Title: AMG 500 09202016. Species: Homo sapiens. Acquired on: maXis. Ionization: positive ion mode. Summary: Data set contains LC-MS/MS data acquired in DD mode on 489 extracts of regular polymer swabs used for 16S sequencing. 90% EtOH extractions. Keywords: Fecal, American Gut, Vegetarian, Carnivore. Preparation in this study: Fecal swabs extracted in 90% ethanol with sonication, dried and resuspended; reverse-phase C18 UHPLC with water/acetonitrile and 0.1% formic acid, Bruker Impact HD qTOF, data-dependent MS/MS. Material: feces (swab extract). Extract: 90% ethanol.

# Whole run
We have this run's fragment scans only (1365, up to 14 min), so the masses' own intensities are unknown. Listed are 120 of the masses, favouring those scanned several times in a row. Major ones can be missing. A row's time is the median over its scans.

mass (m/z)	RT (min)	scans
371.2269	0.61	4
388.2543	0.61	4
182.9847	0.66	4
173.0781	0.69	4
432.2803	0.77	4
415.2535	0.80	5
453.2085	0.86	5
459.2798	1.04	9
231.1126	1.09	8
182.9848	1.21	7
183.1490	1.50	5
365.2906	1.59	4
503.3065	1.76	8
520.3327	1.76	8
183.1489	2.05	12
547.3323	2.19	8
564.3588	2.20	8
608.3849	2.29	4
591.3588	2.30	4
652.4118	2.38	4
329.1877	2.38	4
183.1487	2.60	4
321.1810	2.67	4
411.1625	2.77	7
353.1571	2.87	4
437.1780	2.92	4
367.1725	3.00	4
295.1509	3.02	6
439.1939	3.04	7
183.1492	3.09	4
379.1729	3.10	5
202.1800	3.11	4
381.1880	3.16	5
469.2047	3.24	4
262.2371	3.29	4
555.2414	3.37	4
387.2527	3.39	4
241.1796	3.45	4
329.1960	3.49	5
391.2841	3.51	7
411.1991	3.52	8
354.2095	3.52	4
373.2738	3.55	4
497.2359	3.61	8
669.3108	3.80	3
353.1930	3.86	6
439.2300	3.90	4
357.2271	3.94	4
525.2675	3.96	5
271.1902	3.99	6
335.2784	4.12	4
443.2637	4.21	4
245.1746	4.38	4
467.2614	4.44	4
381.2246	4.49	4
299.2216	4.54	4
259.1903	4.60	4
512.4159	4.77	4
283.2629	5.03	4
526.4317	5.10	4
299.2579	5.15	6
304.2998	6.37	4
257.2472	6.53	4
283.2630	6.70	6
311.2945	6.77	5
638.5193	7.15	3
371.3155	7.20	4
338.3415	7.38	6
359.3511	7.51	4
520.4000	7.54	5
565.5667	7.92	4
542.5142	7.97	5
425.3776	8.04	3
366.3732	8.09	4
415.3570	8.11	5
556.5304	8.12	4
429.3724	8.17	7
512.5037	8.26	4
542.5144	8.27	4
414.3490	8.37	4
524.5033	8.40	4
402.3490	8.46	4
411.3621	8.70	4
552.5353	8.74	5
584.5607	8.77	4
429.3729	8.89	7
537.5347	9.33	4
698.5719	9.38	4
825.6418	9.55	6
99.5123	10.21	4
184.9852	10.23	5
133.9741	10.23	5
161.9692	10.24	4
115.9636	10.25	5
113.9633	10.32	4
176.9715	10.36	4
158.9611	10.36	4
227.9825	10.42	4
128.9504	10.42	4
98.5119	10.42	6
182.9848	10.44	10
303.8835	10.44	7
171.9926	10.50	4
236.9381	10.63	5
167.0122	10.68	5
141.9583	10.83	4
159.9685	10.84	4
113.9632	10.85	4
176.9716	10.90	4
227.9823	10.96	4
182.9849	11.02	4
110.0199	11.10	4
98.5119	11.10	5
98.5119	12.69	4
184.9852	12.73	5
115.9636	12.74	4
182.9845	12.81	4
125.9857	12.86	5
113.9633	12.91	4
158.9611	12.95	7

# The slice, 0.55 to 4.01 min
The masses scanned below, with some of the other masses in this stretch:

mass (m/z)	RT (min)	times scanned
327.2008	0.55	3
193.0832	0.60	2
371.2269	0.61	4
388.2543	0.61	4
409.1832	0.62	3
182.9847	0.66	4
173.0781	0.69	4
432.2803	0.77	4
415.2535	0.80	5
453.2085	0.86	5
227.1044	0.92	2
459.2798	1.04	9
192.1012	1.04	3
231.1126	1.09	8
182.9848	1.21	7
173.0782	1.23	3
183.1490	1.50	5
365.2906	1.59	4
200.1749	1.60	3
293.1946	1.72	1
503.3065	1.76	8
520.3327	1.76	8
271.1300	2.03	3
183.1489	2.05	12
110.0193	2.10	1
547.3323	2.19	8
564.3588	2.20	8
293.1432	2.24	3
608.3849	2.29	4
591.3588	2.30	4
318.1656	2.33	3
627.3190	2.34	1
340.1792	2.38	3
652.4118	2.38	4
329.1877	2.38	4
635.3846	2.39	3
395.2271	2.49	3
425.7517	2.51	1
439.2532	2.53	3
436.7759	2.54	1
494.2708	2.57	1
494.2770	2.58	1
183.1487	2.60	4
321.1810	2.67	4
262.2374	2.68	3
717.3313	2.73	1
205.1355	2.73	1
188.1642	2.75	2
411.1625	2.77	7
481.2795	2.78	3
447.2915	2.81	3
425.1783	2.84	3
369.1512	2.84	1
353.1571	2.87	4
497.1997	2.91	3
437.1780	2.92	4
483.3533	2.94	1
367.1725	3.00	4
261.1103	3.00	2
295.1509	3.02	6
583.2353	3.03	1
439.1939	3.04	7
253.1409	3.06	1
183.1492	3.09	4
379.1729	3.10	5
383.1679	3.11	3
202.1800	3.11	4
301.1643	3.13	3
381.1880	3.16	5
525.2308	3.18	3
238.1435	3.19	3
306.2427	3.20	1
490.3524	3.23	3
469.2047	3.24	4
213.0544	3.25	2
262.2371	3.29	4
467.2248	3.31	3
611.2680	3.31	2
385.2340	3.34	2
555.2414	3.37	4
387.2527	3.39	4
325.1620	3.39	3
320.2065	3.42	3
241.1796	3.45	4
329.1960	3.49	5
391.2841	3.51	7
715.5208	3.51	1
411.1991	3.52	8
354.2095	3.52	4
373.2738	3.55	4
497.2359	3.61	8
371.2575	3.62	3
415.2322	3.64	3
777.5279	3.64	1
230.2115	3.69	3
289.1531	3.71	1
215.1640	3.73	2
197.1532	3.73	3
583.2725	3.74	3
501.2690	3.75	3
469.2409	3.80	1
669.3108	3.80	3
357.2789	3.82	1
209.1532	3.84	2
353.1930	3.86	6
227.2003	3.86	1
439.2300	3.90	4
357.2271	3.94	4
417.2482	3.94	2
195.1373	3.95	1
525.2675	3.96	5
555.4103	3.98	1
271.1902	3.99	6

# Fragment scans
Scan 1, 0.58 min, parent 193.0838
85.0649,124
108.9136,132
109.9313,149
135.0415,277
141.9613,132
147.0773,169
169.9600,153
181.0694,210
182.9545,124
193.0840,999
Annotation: Neutral losses: CH2O2 to 147.0773. Small ions: 85.0649 C5H9O+. No formula scored well. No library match.

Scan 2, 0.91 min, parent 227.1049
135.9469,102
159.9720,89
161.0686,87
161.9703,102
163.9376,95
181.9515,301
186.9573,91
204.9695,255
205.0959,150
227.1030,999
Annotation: No formula scored well. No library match.

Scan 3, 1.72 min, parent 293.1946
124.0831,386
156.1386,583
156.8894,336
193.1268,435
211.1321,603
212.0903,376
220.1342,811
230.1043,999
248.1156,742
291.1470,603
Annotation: No formula scored well. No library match.

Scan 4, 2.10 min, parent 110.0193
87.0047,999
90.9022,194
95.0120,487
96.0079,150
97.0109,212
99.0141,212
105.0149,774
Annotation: Reads as inorganic or metal-containing ion. A better scan would help confirm this. Confidence 0.78.

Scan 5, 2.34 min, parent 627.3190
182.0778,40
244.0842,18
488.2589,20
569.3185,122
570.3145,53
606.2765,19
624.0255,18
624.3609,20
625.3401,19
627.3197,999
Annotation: No formula scored well. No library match.

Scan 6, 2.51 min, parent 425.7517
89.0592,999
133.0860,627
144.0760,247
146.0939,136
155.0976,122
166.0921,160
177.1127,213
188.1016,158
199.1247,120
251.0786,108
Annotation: Small ions: 144.0760 C5H10N3O2+, 133.0860 C6H13O3+, 89.0592 C4H9O2+. Often a marker: 133.0860 (polyethylene glycol unit), 89.0592 (polyethylene glycol unit); isomers are possible. No formula scored well. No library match.

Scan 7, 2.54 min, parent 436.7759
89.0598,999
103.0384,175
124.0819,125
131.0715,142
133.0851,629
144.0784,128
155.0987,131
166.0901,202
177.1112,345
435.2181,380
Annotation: Small ions: 133.0851 C6H13O3+, 103.0384 C4H7O3+, 89.0598 C4H9O2+. Often a marker: 133.0851 (polyethylene glycol unit), 89.0598 (polyethylene glycol unit); isomers are possible. No formula scored well. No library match.

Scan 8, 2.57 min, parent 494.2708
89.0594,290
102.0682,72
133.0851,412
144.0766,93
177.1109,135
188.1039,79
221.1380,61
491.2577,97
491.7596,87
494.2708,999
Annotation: Small ions: 144.0766 C5H10N3O2+, 133.0851 C6H13O3+, 89.0594 C4H9O2+. Often a marker: 133.0851 (polyethylene glycol unit), 89.0594 (polyethylene glycol unit); isomers are possible. No formula scored well. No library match.

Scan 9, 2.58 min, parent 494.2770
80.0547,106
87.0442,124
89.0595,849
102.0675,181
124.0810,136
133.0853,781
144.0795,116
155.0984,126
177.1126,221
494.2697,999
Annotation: Small ions: 133.0853 C6H13O3+, 89.0595 C4H9O2+, 87.0442 C4H7O2+. Often a marker: 133.0853 (polyethylene glycol unit), 89.0595 (polyethylene glycol unit); isomers are possible. No formula scored well. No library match.

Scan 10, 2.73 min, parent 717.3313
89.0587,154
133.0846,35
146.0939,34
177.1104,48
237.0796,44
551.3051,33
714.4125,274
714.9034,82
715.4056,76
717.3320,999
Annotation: No formula scored well. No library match.

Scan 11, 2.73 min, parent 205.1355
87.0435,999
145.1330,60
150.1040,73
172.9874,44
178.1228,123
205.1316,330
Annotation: Small ions: 145.1330 C7H17N2O+. No formula scored well. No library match.

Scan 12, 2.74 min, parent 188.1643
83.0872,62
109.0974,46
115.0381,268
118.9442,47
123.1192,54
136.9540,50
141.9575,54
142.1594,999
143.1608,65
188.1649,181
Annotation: Likely formula C10H21NO2 ([M+H]+, ion C10H22NO2+). A better scan would help confirm this. Confidence 0.87.
Peaks:
188.1649 C10H22NO2+ (precursor)
142.1594 C9H20N+ (CH2O2 lost)

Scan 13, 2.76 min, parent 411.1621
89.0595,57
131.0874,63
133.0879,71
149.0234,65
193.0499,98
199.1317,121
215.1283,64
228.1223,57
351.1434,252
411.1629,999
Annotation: Small ions: 89.0595 C4H9O2+. Often a marker: 89.0595 (polyethylene glycol unit); isomers are possible. No formula scored well. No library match.

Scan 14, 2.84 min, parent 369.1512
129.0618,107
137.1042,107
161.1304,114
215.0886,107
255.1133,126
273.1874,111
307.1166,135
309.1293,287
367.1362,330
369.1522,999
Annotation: Best ion formula, uncertain: C16H26NaO8+. A better scan would help confirm this.

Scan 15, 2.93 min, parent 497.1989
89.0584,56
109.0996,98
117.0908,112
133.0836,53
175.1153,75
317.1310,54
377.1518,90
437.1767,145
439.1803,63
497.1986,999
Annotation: Neutral losses: C2H4O2 to 437.1767. Small ions: 117.0908 C6H13O2+. No formula scored well. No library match.

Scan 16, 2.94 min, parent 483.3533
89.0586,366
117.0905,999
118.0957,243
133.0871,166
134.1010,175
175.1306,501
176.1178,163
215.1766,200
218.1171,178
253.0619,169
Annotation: The ion is C24H51O9+. A better scan would help confirm this. Some main peaks are unassigned, so the spectrum may be mixed.

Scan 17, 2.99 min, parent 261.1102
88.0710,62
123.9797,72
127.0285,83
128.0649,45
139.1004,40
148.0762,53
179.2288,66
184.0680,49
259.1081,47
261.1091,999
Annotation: Best ion formula, uncertain: C13H18NaO4+. Another ion of the same compound would help confirm this.

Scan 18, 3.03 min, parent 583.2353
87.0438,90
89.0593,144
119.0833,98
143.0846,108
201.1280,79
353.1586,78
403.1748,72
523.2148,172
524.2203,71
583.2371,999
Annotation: Small ions: 89.0593 C4H9O2+, 87.0438 C4H7O2+. Often a marker: 89.0593 (polyethylene glycol unit); isomers are possible. No formula scored well. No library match.

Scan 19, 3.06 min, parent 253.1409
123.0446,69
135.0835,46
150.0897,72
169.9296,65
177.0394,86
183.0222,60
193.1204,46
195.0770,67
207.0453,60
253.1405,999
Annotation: Best ion formula, uncertain: C12H22NaO4+. Another ion of the same compound would help confirm this.

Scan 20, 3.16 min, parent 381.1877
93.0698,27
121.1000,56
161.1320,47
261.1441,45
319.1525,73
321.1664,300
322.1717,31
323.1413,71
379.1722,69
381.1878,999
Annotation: Likely formula C18H30O7 ([M+Na]+, ion C18H30NaO7+). Confidence 0.95.
Peaks:
381.1878 C18H30NaO7+ (precursor)
321.1664 C16H26NaO5+ (C2H4O2 lost)
161.1320 C12H17+
121.1000 C9H13+
93.0698 C7H9+
Structure candidates for C18H30O7 [M+Na]+, most likely first:
2-[6-(2,4-diacetyloxybutyl)-3-methyloxan-2-yl]ethyl acetate, CC(=O)OCCC(CC1CCC(C)C(CCOC(C)=O)O1)OC(C)=O: 15%
none of these: 85%

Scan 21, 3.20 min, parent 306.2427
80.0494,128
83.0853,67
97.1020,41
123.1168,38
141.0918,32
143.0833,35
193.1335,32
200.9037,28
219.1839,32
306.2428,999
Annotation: Best ion formula, uncertain: C19H32NO2+.

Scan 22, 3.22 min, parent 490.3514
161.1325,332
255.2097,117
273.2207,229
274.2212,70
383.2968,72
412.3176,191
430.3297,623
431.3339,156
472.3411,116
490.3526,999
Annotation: Likely formula C29H47NO5 ([M+H]+, ion C29H48NO5+). Confidence 0.92. Likely class: Steroids and steroid derivatives.
Peaks:
490.3526 C29H48NO5+ (precursor)
472.3411 C29H46NO4+ (H2O lost)
430.3297 C27H44NO3+ (C2H4O2 lost)
273.2207 C19H29O+
255.2097 C19H27+
161.1325 C12H17+
Structure candidates for C29H47NO5 [M+H]+, most likely first:
CC(=O)OC1CC(CO)CNC12OC1CC3C4CCC5CC(O)CCC5(C)C4CCC3(C)C1C2C (in silico): 15%
CC(=O)OC1CCC2(C)C(CCC3C2CCC2(C)C3CC3OC4(NCC(CO)CC4O)C(C)C32)C1 (in silico): 3%
none of these: 82%

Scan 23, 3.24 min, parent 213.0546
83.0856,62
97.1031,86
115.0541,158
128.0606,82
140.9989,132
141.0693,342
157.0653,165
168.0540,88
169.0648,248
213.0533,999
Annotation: The ion is C13H9O3+. A better scan would help confirm this.

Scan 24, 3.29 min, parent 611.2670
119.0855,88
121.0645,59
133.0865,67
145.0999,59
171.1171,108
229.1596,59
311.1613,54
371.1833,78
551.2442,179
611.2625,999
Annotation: Best ion formula, uncertain: C28H44NaO13+. Confidence 0.80.
Peaks:
551.2442 C26H40NaO11+ (C2H4O2 lost)
311.1613 C18H24NaO3+
171.1171 C13H15+
145.0999 C11H13+
133.0865 C6H13O3+
121.0645 C8H9O+
119.0855 C9H11+

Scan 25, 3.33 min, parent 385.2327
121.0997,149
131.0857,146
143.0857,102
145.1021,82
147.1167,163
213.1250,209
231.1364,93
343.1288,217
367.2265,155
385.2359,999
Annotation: Small ions: 147.1167 C11H15+. No formula scored well. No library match.

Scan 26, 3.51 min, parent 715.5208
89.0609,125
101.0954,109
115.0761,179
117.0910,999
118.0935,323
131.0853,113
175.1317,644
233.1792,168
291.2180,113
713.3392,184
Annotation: [M+H]+ of C36H74O13; a weak lead is PPG (12), CC(O)COC(C)COC(C)COC(C)COC(C)COC(C)COC(C)COC(C)COC(C)COC(C)COC(C)COC(C)CO or something close to it. A better scan would help confirm this. Confidence 0.52.
Peaks:
175.1317 C9H19O3+
131.0853 C10H11+
117.0910 C6H13O2+
101.0954 C6H13O+
Structure candidates for C36H74O13 [M+H]+, most likely first:
PPG (12), CC(O)COC(C)COC(C)COC(C)COC(C)COC(C)COC(C)COC(C)COC(C)COC(C)COC(C)COC(C)CO: 32%
none of these: 68%

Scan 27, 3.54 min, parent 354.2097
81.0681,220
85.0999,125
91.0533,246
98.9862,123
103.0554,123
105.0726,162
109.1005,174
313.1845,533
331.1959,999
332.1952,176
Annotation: Small ions: 109.1005 C8H13+. No formula scored well. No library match.

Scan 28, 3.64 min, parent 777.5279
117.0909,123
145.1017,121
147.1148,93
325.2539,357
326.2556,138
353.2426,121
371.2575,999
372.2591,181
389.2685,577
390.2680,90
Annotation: Best ion formula, uncertain: C48H73O8+. The call may need more than this one scan. Confidence 0.64.
Peaks:
389.2685 C24H37O4+
371.2575 C24H35O3+
145.1017 C11H13+
117.0909 C6H13O2+

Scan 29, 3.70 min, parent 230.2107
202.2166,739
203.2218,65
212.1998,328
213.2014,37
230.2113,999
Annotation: Likely formula C13H27NO2 ([M+H]+, ion C13H28NO2+). Confidence 0.98.
Peaks:
230.2113 C13H28NO2+ (precursor)
212.1998 C13H26NO+ (H2O lost)
202.2166 C12H28NO+ (CO lost)

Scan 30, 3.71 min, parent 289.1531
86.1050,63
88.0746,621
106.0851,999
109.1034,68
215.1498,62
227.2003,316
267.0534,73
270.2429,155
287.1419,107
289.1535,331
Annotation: Best ion formula, uncertain: C12H27NaO4P+. Another ion of the same compound would help confirm this. Some main peaks are unassigned, so the spectrum may be mixed.

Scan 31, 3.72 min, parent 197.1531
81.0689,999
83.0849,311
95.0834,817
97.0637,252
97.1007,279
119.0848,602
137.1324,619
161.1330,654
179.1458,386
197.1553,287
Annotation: The ion is C12H21O2+. Another ion of the same compound would help confirm this. Confidence 0.93.
Peaks:
197.1553 C12H21O2+ (precursor)
161.1330 C12H17+ (2 H2O lost)
137.1324 C10H17+ (C2H4O2 lost)
119.0848 C9H11+
97.1007 C7H13+
97.0637 C6H9O+
83.0849 C6H11+
81.0689 C6H9+

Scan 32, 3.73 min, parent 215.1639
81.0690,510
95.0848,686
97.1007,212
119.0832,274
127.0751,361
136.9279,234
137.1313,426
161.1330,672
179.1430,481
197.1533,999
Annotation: Likely formula C12H22O3 ([M+H]+, ion C12H23O3+). Confidence 0.95.
Peaks:
197.1533 C12H21O2+ (H2O lost)
179.1430 C12H19O+ (2 H2O lost)
161.1330 C12H17+ (3 H2O lost)
137.1313 C10H17+ (C2H6O3 lost)
127.0751 C7H11O2+ (C5H12O lost)
97.1007 C7H13+
95.0848 C7H11+
81.0690 C6H9+

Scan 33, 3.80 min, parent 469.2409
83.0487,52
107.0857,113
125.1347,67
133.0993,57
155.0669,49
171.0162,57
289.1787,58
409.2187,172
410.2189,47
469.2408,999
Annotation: Neutral losses: C2H4O2 to 409.2187. Small ions: 83.0487 C5H7O+. No formula scored well. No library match.

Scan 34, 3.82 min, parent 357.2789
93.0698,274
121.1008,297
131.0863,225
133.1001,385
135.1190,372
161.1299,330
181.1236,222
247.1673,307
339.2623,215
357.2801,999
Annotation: Small ions: 121.1008 C9H13+, 93.0698 C7H9+. No formula scored well. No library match.

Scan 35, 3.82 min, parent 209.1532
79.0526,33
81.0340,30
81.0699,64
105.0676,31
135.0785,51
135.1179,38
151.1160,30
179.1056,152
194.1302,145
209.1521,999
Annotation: The ion is C13H21O2+. Confidence 0.94.
Peaks:
209.1521 C13H21O2+ (precursor)
194.1302 C12H18O2+•
179.1056 C11H15O2+ (C2H6 lost)
81.0699 C6H9+
81.0340 C5H5O+

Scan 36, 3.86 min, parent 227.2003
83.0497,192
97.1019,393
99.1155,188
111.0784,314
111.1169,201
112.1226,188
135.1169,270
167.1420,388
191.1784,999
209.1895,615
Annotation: The ion is C14H27O2+. Confidence 1.00.
Peaks:
209.1895 C14H25O+ (H2O lost)
191.1784 C14H23+ (2 H2O lost)
167.1420 C11H19O+ (C3H8O lost)
111.1169 C8H15+
97.1019 C7H13+
83.0497 C5H7O+
Structure candidates, most likely first:
hydroxytetradecanoate, CCCCCCCCCCCC(O)CC(=O)O as [M+H-H2O]+: 25%
gamma-Tetradecalactone, CCCCCCCCCCC1CCC(=O)O1 as [M+H]+: 4%
none of these: 71%

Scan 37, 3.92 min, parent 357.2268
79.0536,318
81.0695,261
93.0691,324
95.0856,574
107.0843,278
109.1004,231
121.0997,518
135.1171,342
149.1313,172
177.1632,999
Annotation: Likely formula C19H32O6 ([M+H]+, ion C19H33O6+). Confidence 0.95.
Peaks:
177.1632 C13H21+
149.1313 C11H17+
135.1171 C10H15+
109.1004 C8H13+
107.0843 C8H11+
95.0856 C7H11+
93.0691 C7H9+
81.0695 C6H9+
79.0536 C6H7+

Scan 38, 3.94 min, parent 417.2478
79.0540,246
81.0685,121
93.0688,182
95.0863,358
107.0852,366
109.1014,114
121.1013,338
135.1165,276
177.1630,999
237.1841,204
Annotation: Likely formula C21H36O8 ([M+H]+, ion C21H37O8+). Confidence 0.96.
Peaks:
237.1841 C15H25O2+
177.1630 C13H21+
135.1165 C10H15+
121.1013 C9H13+
109.1014 C8H13+
107.0852 C8H11+
93.0688 C7H9+
79.0540 C6H7+

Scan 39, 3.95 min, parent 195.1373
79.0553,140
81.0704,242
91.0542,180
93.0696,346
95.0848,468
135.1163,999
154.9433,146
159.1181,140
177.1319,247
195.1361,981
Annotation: The ion is C12H19O2+. Confidence 0.99.
Peaks:
195.1361 C12H19O2+ (precursor)
135.1163 C10H15+ (C2H4O2 lost)
95.0848 C7H11+
93.0696 C7H9+
91.0542 C7H7+
81.0704 C6H9+

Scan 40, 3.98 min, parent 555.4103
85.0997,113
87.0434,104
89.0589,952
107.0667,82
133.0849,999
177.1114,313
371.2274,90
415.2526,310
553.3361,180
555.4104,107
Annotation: Likely formula C28H58O10 ([M+H]+, ion C28H59O10+). Confidence 0.95. Likely class: Organooxygen compounds.
Peaks:
555.4104 C28H59O10+ (precursor)
415.2526 C18H39O10+
371.2274 C16H35O9+
177.1114 C8H17O4+
133.0849 C6H13O3+
89.0589 C4H9O2+
87.0434 C4H7O2+
Structure candidates for C28H58O10 [M+H]+, most likely first:
CCCCCCCCCCOCCOCCOCCOCCOCCOCCOCCOCCOCCO: 21%
CC(C)CCCCCCCOCCOCCOCCOCCOCCOCCOCCOCCOCCO: 4%
CCCCCCCCC(C)OCCOCCOCCOCCOCCOCCOCCOCCOCCO (in silico): 3%
none of these: 72%

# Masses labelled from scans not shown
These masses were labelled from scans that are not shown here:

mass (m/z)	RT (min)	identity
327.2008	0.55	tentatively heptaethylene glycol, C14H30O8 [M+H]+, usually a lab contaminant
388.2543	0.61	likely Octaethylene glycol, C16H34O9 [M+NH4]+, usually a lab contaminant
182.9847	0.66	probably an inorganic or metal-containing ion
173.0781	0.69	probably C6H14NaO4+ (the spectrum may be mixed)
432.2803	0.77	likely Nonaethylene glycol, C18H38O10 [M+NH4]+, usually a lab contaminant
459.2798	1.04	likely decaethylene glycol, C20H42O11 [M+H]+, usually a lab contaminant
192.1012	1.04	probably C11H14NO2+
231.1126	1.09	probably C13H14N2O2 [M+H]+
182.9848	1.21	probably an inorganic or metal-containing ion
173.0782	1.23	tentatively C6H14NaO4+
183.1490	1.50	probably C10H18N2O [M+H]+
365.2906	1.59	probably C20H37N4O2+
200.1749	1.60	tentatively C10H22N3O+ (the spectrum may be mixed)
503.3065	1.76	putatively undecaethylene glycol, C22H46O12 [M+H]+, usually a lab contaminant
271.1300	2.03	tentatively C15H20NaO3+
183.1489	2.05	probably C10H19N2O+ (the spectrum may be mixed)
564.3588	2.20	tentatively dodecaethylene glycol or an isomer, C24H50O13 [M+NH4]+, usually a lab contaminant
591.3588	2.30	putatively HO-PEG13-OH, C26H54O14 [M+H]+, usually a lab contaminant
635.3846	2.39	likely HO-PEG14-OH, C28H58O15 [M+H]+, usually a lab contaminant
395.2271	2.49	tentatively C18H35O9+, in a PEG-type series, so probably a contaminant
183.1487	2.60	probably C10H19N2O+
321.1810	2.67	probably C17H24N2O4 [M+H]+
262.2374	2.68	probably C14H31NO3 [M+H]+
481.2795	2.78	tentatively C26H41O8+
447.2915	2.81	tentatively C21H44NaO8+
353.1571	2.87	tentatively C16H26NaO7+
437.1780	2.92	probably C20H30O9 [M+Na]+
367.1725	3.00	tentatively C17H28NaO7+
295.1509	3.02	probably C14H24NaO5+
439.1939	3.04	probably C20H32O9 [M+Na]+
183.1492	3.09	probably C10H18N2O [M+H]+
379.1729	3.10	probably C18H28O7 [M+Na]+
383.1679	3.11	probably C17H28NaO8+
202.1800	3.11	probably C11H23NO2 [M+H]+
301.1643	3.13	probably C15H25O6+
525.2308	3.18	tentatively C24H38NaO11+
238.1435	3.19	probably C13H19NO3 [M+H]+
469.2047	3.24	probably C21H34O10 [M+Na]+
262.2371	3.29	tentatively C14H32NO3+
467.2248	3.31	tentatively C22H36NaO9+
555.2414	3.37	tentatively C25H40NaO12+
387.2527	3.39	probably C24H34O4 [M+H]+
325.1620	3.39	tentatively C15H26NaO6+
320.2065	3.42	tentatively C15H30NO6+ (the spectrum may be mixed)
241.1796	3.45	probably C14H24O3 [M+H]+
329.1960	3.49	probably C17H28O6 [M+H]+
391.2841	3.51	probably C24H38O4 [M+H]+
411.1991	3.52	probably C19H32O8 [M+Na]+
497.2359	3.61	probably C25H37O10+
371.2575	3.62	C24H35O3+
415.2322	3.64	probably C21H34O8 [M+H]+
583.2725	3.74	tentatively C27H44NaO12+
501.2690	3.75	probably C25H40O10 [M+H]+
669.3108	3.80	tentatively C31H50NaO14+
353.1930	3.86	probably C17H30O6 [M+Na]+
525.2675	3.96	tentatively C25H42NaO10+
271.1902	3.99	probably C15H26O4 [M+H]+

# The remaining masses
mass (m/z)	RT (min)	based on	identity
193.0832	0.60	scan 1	not assigned
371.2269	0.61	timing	probably [M+H]+ of the molecule that gives 388.2543 (likely Octaethylene glycol), usually a lab contaminant
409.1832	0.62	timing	probably [M+K]+ of the molecule that gives 388.2543 (likely Octaethylene glycol), usually a lab contaminant
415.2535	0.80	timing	probably [M+H]+ of the molecule that gives 432.2803 (likely Nonaethylene glycol), usually a lab contaminant
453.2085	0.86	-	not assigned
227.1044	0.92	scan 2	not assigned
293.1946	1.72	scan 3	not assigned
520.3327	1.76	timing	probably [M+NH4]+ of the molecule that gives 503.3065 (putatively undecaethylene glycol), usually a lab contaminant
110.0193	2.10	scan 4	probably an inorganic or metal-containing ion
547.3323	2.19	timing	probably [M+H]+ of the molecule that gives 564.3588 (tentatively dodecaethylene glycol or an isomer), usually a lab contaminant
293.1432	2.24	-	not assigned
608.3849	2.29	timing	probably [M+NH4]+ of the molecule that gives 591.3588 (putatively HO-PEG13-OH), usually a lab contaminant
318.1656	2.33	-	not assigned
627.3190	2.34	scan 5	not assigned
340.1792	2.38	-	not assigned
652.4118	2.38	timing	probably [M+NH4]+ of the molecule that gives 635.3846 (likely HO-PEG14-OH), usually a lab contaminant
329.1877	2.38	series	likely an ethoxylated polymer, in a series with steps of C2H4O
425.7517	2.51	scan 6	not assigned
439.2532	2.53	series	likely an ethoxylated polymer, in a series with steps of C2H4O
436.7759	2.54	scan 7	not assigned
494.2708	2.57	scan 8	not assigned
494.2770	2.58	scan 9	not assigned
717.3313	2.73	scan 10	not assigned
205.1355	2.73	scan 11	not assigned
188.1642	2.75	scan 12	probably C10H21NO2 [M+H]+
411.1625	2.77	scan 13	not assigned
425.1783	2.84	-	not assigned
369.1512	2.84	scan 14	tentatively C16H26NaO8+
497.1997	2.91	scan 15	not assigned
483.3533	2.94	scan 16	probably C24H51O9+ (the spectrum may be mixed)
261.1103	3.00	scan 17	tentatively C13H18NaO4+
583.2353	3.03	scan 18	not assigned
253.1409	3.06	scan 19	tentatively C12H22NaO4+
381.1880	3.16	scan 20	probably C18H30O7 [M+Na]+
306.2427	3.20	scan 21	tentatively C19H32NO2+
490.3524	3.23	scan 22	probably C29H47NO5 [M+H]+
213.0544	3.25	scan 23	probably C13H9O3+
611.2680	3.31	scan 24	tentatively C28H44NaO13+
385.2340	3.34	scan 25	not assigned
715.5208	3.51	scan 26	tentatively PPG (12) or an isomer, C36H74O13 [M+H]+, usually a lab contaminant
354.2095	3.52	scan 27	not assigned
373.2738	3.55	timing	probably [M+H-H2O]+ of the molecule that gives 391.2841 (C24H38O4)
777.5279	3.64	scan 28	tentatively C48H73O8+
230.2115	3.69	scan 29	probably C13H27NO2 [M+H]+
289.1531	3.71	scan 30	tentatively C12H27NaO4P+ (the spectrum may be mixed)
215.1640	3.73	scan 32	probably C12H22O3 [M+H]+
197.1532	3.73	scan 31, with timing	probably [M+H-H2O]+ of the molecule that gives 215.1640 (C12H22O3)
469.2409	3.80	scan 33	not assigned
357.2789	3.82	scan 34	not assigned
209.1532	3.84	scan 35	C13H21O2+
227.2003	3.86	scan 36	C14H27O2+
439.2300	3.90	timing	probably [M+Na]+ of the molecule that gives 417.2482 (C21H36O8)
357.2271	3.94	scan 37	probably C19H32O6 [M+H]+
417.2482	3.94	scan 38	probably C21H36O8 [M+H]+
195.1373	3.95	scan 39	C12H19O2+
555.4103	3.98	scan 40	probably C28H58O10 [M+H]+, in a PEG-type series, so probably a contaminant

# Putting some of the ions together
- At 0.61 min, 3 masses probably come from one molecule, likely Octaethylene glycol (C16H34O9), usually a lab contaminant: 388.2543 [M+NH4]+, 371.2269 [M+H]+ and 409.1832 [M+K]+.
- At 0.77 min, 2 masses probably come from one molecule, likely Nonaethylene glycol (C18H38O10), usually a lab contaminant: 432.2803 [M+NH4]+ and 415.2535 [M+H]+.
- At 1.76 min, 2 masses probably come from one molecule, putatively undecaethylene glycol (C22H46O12), usually a lab contaminant: 503.3065 [M+H]+ and 520.3327 [M+NH4]+.
- At 2.20 min, 2 masses probably come from one molecule, tentatively dodecaethylene glycol or an isomer (C24H50O13), usually a lab contaminant: 564.3588 [M+NH4]+ and 547.3323 [M+H]+.
- At 2.30 min, 2 masses probably come from one molecule, putatively HO-PEG13-OH (C26H54O14), usually a lab contaminant: 591.3588 [M+H]+ and 608.3849 [M+NH4]+.
- At 2.39 min, 2 masses probably come from one molecule, likely HO-PEG14-OH (C28H58O15), usually a lab contaminant: 635.3846 [M+H]+ and 652.4118 [M+NH4]+.
- At 3.51 min, 2 masses probably come from one molecule, C24H38O4: 391.2841 [M+H]+ and 373.2738 [M+H-H2O]+.
- At 3.73 min, 2 masses probably come from one molecule, C12H22O3: 215.1640 [M+H]+ and 197.1532 [M+H-H2O]+.
- At 3.94 min, 2 masses probably come from one molecule, C21H36O8: 417.2482 [M+H]+ and 439.2300 [M+Na]+.